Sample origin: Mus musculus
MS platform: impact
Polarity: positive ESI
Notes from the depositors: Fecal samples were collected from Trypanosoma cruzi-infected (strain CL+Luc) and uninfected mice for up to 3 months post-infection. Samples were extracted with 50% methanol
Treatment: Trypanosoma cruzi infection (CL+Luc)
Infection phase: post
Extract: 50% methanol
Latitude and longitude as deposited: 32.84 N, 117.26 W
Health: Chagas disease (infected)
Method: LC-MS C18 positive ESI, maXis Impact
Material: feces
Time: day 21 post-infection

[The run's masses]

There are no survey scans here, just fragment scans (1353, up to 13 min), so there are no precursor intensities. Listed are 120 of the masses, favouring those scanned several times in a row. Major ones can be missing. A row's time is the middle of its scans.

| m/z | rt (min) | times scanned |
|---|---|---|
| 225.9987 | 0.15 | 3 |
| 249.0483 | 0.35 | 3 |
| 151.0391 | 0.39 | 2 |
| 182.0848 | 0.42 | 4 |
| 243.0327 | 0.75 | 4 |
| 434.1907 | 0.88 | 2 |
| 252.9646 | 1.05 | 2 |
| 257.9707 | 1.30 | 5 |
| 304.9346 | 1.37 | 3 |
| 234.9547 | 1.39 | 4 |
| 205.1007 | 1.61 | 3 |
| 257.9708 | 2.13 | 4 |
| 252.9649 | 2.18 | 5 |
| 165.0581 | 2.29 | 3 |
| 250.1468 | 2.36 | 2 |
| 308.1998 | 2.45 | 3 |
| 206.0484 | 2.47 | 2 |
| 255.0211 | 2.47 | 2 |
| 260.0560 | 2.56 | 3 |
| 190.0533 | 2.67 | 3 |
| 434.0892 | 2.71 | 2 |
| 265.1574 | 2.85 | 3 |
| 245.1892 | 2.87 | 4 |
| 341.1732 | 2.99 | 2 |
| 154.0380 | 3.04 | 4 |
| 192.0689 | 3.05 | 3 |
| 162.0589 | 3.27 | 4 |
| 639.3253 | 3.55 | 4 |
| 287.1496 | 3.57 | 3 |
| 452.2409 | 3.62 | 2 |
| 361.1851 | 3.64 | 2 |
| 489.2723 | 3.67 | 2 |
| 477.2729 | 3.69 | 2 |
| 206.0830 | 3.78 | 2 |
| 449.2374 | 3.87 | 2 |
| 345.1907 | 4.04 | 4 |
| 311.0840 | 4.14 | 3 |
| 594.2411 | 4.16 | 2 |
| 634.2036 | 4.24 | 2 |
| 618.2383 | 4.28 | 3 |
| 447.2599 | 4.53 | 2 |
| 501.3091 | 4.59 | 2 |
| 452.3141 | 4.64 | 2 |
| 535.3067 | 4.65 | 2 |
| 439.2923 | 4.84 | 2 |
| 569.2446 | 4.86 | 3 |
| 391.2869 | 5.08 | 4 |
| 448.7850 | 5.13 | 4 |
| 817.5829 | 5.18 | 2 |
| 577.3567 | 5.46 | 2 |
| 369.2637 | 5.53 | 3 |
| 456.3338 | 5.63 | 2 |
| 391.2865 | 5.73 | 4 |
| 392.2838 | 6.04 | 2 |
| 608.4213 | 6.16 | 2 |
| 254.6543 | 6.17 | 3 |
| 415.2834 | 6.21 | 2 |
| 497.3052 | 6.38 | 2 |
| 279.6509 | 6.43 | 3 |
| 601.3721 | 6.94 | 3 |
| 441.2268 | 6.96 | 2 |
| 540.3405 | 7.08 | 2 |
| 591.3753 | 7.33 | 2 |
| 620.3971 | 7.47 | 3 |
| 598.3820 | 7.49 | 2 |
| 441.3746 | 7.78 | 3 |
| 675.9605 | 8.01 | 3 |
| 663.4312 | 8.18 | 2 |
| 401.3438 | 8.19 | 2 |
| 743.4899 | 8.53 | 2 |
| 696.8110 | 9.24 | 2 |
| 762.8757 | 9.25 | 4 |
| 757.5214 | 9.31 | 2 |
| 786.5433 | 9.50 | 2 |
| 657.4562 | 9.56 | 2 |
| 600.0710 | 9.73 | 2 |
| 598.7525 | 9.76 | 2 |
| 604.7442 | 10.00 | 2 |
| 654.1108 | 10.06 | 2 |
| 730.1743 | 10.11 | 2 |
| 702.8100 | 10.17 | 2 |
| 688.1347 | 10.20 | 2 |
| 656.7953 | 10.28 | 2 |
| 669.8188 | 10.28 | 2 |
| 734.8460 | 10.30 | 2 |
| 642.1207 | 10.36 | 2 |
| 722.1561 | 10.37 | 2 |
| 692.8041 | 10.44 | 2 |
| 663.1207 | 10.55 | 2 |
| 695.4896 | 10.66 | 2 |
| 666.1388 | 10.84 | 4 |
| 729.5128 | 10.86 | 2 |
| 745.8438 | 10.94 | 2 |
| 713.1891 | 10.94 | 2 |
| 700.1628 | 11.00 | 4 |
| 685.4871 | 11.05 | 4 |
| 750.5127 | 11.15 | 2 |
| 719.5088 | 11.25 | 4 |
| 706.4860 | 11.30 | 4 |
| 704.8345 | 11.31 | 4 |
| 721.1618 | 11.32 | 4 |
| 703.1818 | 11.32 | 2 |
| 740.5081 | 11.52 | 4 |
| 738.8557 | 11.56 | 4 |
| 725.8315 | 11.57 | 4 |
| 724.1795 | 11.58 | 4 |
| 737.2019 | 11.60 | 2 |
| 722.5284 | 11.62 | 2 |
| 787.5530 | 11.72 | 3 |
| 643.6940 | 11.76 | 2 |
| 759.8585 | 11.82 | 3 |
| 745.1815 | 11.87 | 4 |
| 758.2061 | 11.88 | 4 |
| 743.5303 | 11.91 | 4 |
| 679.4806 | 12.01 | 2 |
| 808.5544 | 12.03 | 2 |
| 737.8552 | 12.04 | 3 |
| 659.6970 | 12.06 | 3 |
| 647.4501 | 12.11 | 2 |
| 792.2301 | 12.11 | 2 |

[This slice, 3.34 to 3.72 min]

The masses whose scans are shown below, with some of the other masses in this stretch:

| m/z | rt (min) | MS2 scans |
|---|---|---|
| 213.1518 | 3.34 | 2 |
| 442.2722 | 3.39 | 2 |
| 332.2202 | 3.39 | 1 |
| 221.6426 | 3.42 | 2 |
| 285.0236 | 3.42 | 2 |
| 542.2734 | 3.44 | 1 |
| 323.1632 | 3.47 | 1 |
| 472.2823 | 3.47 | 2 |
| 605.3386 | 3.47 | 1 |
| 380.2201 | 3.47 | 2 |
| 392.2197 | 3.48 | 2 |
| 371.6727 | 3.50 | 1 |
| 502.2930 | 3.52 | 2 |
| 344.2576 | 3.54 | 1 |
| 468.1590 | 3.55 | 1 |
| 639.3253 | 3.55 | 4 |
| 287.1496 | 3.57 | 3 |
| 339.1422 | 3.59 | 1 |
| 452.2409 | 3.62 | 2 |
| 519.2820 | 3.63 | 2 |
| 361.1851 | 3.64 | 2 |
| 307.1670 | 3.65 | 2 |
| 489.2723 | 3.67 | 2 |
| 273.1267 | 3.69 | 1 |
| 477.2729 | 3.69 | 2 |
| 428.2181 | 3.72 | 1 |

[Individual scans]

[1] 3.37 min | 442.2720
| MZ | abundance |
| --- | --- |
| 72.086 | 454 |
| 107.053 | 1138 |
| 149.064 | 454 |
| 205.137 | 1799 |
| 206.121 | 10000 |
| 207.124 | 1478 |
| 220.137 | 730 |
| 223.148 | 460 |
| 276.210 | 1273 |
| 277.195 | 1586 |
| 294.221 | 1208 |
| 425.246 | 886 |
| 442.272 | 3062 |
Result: Best ion formula, uncertain: C25H36N3O4+. This scan alone may not settle the call. Some main peaks are unassigned, so the spectrum may be mixed.

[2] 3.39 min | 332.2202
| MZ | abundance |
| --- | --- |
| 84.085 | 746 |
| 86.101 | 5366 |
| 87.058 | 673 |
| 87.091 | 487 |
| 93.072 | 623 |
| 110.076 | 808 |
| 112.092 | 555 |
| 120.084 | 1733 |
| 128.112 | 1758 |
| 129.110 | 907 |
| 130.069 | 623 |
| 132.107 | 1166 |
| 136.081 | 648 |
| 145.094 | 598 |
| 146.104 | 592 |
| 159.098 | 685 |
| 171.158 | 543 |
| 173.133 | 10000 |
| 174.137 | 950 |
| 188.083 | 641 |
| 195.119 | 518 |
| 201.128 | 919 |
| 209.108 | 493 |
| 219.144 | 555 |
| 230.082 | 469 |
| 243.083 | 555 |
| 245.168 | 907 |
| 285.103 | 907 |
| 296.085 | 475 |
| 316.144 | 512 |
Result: The ion is C15H30N3O5+. This scan alone may not settle the call.

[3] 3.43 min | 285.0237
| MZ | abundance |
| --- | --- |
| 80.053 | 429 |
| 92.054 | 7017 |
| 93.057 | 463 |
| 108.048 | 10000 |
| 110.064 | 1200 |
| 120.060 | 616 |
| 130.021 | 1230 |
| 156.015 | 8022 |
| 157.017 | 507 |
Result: [M+H]+ of C10H9ClN4O2S, probably Sulfachloropyridazine, Nc1ccc(S(=O)(=O)Nc2ccc(Cl)nn2)cc1.

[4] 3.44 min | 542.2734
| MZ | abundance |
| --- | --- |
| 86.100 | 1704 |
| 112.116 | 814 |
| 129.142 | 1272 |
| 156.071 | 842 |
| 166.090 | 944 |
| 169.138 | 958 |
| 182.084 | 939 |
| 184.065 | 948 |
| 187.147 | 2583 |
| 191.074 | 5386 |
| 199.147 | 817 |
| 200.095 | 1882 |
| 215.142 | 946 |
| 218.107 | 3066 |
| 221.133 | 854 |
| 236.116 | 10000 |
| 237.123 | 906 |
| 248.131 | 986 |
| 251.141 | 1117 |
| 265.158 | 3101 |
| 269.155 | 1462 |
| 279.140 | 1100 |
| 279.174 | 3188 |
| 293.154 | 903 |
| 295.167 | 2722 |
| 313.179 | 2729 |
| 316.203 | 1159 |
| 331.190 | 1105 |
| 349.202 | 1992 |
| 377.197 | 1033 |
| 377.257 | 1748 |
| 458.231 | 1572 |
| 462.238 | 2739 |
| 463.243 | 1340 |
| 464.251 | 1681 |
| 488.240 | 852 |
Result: Ion C25H40N3O10+, likely [M+H]+ of C25H39N3O10; structure open. Estimated probability 0.78.
Peak assignments: 191.074 = C14H9N+•; 199.147 = C10H19N2O2+; 200.095 = C12H12N2O+•; 218.107 = C12H14N2O2+•; 221.133 = C17H17+; 236.116 = C12H16N2O3+•; 237.123 = C12H17N2O3+; 248.131 = C14H18NO3+; 251.141 = C13H19N2O3+; 265.158 = C14H21N2O3+; 269.155 = C18H21O2+; 279.140 = C19H19O2+; 279.174 = C15H23N2O3+; 293.154 = C20H21O2+; 295.167 = C15H23N2O4+; 313.179 = C15H25N2O5+; 316.203 = C18H26N3O2+; 349.202 = C20H29O5+ loss of C5H11N3O5; 377.197 = C21H29O6+ loss of C4H11N3O4; 377.257 = C19H37O7+ loss of C6H3N3O3; 458.231 = C24H32N3O6+; 462.238 = C21H36NO10+ loss of C4H4N2; 464.251 = C21H38NO10+ loss of C4H2N2; 488.240 = C25H34N3O7+ loss of 3 H2O
Structure candidates for C25H39N3O10 [M+H]+, most likely first: CC(C)CC(NC(=O)C(NCC(=O)C(O)C(O)C(O)CO)C(C)O)C(=O)NC(Cc1ccccc1)C(=O)O (in silico): 11%; CCC(C)C(NC(=O)C(NCC(=O)C(O)C(O)C(O)CO)C(C)O)C(=O)NC(Cc1ccccc1)C(=O)O (in silico): 7%; none of these: 82%

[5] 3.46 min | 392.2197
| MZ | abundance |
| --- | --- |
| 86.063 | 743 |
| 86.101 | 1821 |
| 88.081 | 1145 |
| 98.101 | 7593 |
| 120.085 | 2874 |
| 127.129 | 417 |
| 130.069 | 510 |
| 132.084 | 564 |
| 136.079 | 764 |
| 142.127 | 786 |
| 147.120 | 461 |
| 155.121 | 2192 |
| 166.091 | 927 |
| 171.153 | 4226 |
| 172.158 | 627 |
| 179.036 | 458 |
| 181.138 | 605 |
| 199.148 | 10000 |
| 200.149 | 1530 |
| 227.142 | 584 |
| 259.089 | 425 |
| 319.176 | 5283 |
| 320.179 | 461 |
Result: Best ion formula, uncertain: C20H30N3O5+. This scan alone may not settle the call. Some main peaks are unassigned, so the spectrum may be mixed.

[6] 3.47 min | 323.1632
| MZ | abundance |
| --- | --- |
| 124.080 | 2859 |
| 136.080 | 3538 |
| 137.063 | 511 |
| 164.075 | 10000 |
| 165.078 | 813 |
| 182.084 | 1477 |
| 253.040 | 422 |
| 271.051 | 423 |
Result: The ion is C16H23N2O5+. This scan alone may not settle the call. Some main peaks are unassigned, so the spectrum may be mixed.

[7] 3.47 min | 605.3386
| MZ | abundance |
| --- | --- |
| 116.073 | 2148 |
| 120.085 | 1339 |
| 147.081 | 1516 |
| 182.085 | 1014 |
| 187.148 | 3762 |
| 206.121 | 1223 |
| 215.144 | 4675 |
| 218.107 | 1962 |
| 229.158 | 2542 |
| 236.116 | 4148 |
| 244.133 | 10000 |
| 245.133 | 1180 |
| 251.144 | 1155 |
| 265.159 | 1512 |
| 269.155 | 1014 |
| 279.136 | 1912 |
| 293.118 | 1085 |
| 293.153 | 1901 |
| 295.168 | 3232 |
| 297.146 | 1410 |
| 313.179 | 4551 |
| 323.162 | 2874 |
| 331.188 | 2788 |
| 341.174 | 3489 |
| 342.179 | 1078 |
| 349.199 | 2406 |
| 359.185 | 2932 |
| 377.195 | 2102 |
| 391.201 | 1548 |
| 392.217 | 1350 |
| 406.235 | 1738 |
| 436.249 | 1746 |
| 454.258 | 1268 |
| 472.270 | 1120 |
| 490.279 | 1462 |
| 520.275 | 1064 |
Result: Best ion formula, uncertain: C27H49N4O11+. Estimated probability 0.65.
Peak assignments: 147.081 = C10H11O+; 182.085 = C12H10N2+•; 187.148 = C14H19+; 215.144 = C15H19O+; 218.107 = C12H14N2O2+•; 229.158 = C14H19N3+•; 236.116 = C12H16N2O3+•; 251.144 = C18H19O+; 269.155 = C18H21O2+; 279.136 = C14H19N2O4+; 293.118 = C19H17O3+; 295.168 = C15H23N2O4+; 297.146 = C14H21N2O5+; 323.162 = C16H23N2O5+; 331.188 = C15H27N2O6+; 341.174 = C16H25N2O6+; 349.199 = C15H29N2O7+; 359.185 = C16H27N2O7+; 377.195 = C16H29N2O8+; 436.249 = C24H36O7+•; 454.258 = C22H36N3O7+ loss of C5H13NO4; 490.279 = C22H40N3O9+ loss of C5H9NO2; 520.275 = C24H42NO11+ loss of C3H7N3

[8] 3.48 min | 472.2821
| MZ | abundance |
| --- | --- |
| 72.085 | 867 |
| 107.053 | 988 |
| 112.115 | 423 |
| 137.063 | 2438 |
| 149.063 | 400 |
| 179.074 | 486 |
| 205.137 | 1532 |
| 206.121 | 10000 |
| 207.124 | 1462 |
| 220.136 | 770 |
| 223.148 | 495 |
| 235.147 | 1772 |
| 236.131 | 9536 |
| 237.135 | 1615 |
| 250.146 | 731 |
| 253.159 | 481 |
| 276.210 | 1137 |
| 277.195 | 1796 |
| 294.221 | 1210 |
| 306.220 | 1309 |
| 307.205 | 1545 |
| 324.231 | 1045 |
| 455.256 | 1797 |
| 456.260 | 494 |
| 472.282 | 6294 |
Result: Best ion formula, uncertain: C26H38N3O5+. Estimated probability 0.64.
Peak assignments: 236.131 = C16H16N2+•; 250.146 = C14H20NO3+; 277.195 = C21H25+ loss of C5H13N3O5; 324.231 = C17H30N3O3+ loss of C9H8O2; 455.256 = C26H35N2O5+ loss of NH3; 472.282 = precursor
Structure candidates for C26H37N3O5 [M+H]+, most likely first: COc1cc(CCC(=O)NCCCN(CCCCN)C(=O)CCc2ccc(O)cc2)ccc1O (in silico): 7%; COc1cc(CCC(=O)NCCCCNCCCNC(=O)CCc2ccc(O)cc2)ccc1O (in silico): 3%; none of these: 90%

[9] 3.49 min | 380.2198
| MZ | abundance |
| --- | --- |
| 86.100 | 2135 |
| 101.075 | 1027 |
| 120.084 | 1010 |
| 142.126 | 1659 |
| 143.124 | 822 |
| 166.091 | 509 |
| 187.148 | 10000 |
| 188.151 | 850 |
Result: The ion is C19H30N3O5+.

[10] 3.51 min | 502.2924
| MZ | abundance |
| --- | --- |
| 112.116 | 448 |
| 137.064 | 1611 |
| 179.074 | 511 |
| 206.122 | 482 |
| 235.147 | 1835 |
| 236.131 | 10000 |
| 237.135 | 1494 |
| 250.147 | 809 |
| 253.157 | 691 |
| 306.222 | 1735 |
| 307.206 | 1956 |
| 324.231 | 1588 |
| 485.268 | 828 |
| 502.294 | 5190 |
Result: Best ion formula, uncertain: C27H40N3O6+. Estimated probability 0.60.
Peak assignments: 236.131 = C16H16N2+•; 253.157 = C13H21N2O3+; 306.222 = C22H28N+ loss of C5H12N2O6; 485.268 = C27H37N2O6+ loss of NH3; 502.294 = precursor
Structure candidates for C27H39N3O6 [M+H]+, most likely first: COc1cc(CCC(=O)NCCCN(CCCCN)C(=O)CCc2ccc(O)c(OC)c2)ccc1O (in silico): 9%; COc1cc(CCC(=O)NCCCCNCCCNC(=O)CCc2ccc(O)c(OC)c2)ccc1O (in silico): 4%; none of these: 87%

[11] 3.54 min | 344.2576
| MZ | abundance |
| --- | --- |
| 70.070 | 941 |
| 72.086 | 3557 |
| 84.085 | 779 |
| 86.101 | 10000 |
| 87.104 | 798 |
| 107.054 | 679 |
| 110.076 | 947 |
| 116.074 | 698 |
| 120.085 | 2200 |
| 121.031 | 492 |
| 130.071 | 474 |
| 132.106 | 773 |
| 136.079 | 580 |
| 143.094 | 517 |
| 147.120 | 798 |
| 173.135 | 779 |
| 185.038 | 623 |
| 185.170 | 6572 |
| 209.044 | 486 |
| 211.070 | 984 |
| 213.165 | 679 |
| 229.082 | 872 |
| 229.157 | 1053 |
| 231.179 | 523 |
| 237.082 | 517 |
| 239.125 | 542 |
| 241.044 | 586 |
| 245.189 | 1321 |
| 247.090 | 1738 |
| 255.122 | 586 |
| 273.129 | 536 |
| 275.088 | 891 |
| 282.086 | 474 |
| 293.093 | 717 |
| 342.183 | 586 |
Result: Ion C17H34N3O4+, likely [M+H]+ of C17H33N3O4; structure open. Some main peaks are unassigned, so the spectrum may be mixed.

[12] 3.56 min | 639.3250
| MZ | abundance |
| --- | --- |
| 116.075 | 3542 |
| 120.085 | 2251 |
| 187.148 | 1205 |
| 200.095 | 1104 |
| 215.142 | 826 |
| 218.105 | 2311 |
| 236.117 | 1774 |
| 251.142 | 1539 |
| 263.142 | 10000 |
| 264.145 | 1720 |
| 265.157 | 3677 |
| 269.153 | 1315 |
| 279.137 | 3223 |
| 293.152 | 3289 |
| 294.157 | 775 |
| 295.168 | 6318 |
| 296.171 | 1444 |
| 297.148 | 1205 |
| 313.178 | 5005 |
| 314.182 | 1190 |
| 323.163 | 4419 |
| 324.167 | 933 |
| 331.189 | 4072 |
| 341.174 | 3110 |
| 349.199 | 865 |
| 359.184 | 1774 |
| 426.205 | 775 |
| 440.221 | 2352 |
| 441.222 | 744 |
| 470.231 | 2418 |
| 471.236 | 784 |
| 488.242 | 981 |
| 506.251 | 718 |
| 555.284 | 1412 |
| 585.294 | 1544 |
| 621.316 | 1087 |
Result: Best ion formula, uncertain: C30H47N4O11+. Estimated probability 0.64.
Peak assignments: 200.095 = C12H12N2O+•; 218.105 = C12H14N2O2+•; 236.117 = C12H16N2O3+•; 251.142 = C16H17N3+•; 265.157 = C14H21N2O3+; 269.153 = C13H21N2O4+; 293.152 = C15H21N2O4+; 295.168 = C15H23N2O4+; 297.148 = C14H21N2O5+; 313.178 = C15H25N2O5+; 323.163 = C16H23N2O5+; 331.189 = C15H27N2O6+; 359.184 = C16H27N2O7+; 488.242 = C25H34N3O7+ loss of C5H13NO4; 506.251 = C25H36N3O8+ loss of C5H11NO3; 585.294 = C30H41N4O8+ loss of 3 H2O; 621.316 = C30H45N4O10+ loss of H2O
Structure candidates for C30H46N4O11 [M+H]+, most likely first: CC(C)CC(NC(=O)C(NCC(=O)C(O)C(O)C(O)CO)C(C)O)C(=O)NC(Cc1ccccc1)C(=O)N1CCCC1C(=O)O (in silico): 14%; none of these: 86%

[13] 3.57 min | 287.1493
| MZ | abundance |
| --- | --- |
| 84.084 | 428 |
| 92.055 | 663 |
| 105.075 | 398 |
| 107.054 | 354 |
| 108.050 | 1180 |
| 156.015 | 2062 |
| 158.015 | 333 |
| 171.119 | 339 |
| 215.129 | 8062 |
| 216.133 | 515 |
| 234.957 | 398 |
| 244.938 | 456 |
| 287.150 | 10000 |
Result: Ion C12H24NaO6+, likely [M+Na]+ of C12H24O6; structure open. Estimated probability 0.84. Likely class: Carboxylic acids and derivatives. This scan alone may not settle the call.
Peak assignments: 215.129 = C11H19O4+; 287.150 = precursor
Structure candidates for C12H24O6 [M+Na]+, most likely first: 3-[2-[2-(2-propoxyethoxy)ethoxy]ethoxy]propanoic acid, CCCOCCOCCOCCOCCC(=O)O: 39%; none of these: 61%

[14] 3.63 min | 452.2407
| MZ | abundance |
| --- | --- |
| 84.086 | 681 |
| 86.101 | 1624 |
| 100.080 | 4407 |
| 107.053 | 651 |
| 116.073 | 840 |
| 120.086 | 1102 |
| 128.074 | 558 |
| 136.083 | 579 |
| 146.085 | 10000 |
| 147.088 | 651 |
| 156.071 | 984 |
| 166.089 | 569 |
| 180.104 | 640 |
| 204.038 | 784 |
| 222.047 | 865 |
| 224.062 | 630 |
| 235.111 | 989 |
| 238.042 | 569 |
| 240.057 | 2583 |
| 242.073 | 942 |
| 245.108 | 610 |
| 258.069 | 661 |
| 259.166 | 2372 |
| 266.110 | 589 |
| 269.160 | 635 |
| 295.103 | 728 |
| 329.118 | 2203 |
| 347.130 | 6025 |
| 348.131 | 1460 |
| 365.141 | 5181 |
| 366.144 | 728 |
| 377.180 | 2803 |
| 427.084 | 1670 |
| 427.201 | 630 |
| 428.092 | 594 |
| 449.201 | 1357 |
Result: The ion is C22H34N3O7+. This scan alone may not settle the call. Some main peaks are unassigned, so the spectrum may be mixed.

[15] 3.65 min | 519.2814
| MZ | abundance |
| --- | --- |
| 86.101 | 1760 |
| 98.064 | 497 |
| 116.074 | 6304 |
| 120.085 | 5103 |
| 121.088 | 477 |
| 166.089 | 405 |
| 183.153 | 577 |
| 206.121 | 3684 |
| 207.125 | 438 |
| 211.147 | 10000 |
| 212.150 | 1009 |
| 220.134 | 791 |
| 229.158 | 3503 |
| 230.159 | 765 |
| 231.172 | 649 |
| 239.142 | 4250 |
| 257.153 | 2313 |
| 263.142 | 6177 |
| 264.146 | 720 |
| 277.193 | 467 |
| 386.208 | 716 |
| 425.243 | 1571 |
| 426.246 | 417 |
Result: Ion C26H39N4O7+, likely [M+H]+ of C26H38N4O7; structure open.

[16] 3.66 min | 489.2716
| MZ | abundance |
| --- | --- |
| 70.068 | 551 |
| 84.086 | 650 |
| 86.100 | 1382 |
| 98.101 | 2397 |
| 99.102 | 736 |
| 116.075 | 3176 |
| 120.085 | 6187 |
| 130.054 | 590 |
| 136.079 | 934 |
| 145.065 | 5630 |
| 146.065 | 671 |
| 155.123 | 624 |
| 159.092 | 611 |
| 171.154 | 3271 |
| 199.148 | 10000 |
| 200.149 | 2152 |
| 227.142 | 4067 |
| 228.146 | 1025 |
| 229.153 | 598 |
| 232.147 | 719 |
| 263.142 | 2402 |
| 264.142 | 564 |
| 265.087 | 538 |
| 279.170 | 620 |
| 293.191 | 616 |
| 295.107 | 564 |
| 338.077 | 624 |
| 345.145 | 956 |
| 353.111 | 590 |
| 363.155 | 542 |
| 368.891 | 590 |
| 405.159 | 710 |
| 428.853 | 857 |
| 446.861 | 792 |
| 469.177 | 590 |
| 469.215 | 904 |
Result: Best ion formula, uncertain: C25H37N4O6+. Estimated probability 0.64.
Peak assignments: 145.065 = C10H9O+; 159.092 = C10H11N2+; 199.148 = C15H19+; 227.142 = C14H17N3+•; 232.147 = C13H18N3O+; 263.142 = C14H19N2O3+; 265.087 = C17H13O3+; 279.170 = C15H23N2O3+; 293.191 = C21H25O+ loss of C4H12N4O5; 345.145 = C18H21N2O5+ loss of C7H16N2O; 363.155 = C18H23N2O6+ loss of C7H14N2

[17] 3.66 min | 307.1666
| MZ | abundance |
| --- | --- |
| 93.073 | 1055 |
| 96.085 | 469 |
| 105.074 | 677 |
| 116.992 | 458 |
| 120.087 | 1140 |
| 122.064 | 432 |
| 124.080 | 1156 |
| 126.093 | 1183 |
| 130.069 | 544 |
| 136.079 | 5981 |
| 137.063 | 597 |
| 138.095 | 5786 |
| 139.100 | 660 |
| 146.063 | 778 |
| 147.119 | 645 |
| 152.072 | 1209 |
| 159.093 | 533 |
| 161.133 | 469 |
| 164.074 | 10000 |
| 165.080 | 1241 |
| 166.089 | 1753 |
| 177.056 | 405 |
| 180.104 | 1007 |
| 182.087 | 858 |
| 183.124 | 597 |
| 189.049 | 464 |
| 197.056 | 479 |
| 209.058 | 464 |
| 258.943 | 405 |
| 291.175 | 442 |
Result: The ion is C16H23N2O4+. This scan alone may not settle the call. Some main peaks are unassigned, so the spectrum may be mixed.

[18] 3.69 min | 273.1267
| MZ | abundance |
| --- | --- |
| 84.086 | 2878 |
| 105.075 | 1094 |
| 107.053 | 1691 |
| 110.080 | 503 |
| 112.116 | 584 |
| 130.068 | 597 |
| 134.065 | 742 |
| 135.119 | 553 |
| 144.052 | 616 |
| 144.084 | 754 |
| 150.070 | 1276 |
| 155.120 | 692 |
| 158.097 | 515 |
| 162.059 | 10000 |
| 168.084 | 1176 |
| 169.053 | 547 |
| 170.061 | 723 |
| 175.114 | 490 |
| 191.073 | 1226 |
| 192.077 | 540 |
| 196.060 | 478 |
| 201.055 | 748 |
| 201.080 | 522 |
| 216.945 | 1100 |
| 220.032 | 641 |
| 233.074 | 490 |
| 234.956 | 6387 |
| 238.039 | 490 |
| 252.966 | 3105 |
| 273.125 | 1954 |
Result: Best ion formula, uncertain: C15H17N2O3+. The call may need more than this one scan. Some main peaks are unassigned, so the spectrum may be mixed.

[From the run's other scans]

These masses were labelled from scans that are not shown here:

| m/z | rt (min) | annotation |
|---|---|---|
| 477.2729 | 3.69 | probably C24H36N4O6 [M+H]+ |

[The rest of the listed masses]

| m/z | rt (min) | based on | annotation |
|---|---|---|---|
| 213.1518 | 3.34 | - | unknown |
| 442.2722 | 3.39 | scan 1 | tentatively C25H36N3O4+ (the spectrum may be mixed) |
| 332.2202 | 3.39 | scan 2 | probably C15H30N3O5+ |
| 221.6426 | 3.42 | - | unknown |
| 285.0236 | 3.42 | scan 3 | likely Sulfachloropyridazine, C10H9ClN4O2S [M+H]+, often an added standard |
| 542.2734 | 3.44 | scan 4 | probably C25H39N3O10 [M+H]+ |
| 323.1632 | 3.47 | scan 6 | probably C16H23N2O5+ (the spectrum may be mixed) |
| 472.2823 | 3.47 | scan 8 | tentatively C26H38N3O5+ |
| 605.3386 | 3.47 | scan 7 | tentatively C27H49N4O11+ |
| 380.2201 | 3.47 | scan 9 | probably C19H30N3O5+ |
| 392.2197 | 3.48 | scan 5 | tentatively C20H30N3O5+ (the spectrum may be mixed) |
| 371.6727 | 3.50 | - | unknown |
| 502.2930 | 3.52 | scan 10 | tentatively C27H40N3O6+ |
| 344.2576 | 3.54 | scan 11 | probably C17H33N3O4 [M+H]+ (the spectrum may be mixed) |
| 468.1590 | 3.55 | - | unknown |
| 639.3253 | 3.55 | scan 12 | tentatively C30H47N4O11+ |
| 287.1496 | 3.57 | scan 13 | probably C12H24O6 [M+Na]+ |
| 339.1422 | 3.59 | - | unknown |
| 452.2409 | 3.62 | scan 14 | probably C22H34N3O7+ (the spectrum may be mixed) |
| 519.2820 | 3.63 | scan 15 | probably C26H38N4O7 [M+H]+ |
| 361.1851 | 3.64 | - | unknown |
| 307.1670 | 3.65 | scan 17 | probably C16H23N2O4+ (the spectrum may be mixed) |
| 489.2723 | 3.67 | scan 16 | tentatively C25H37N4O6+ |
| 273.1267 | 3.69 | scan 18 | tentatively C15H17N2O3+ (the spectrum may be mixed) |
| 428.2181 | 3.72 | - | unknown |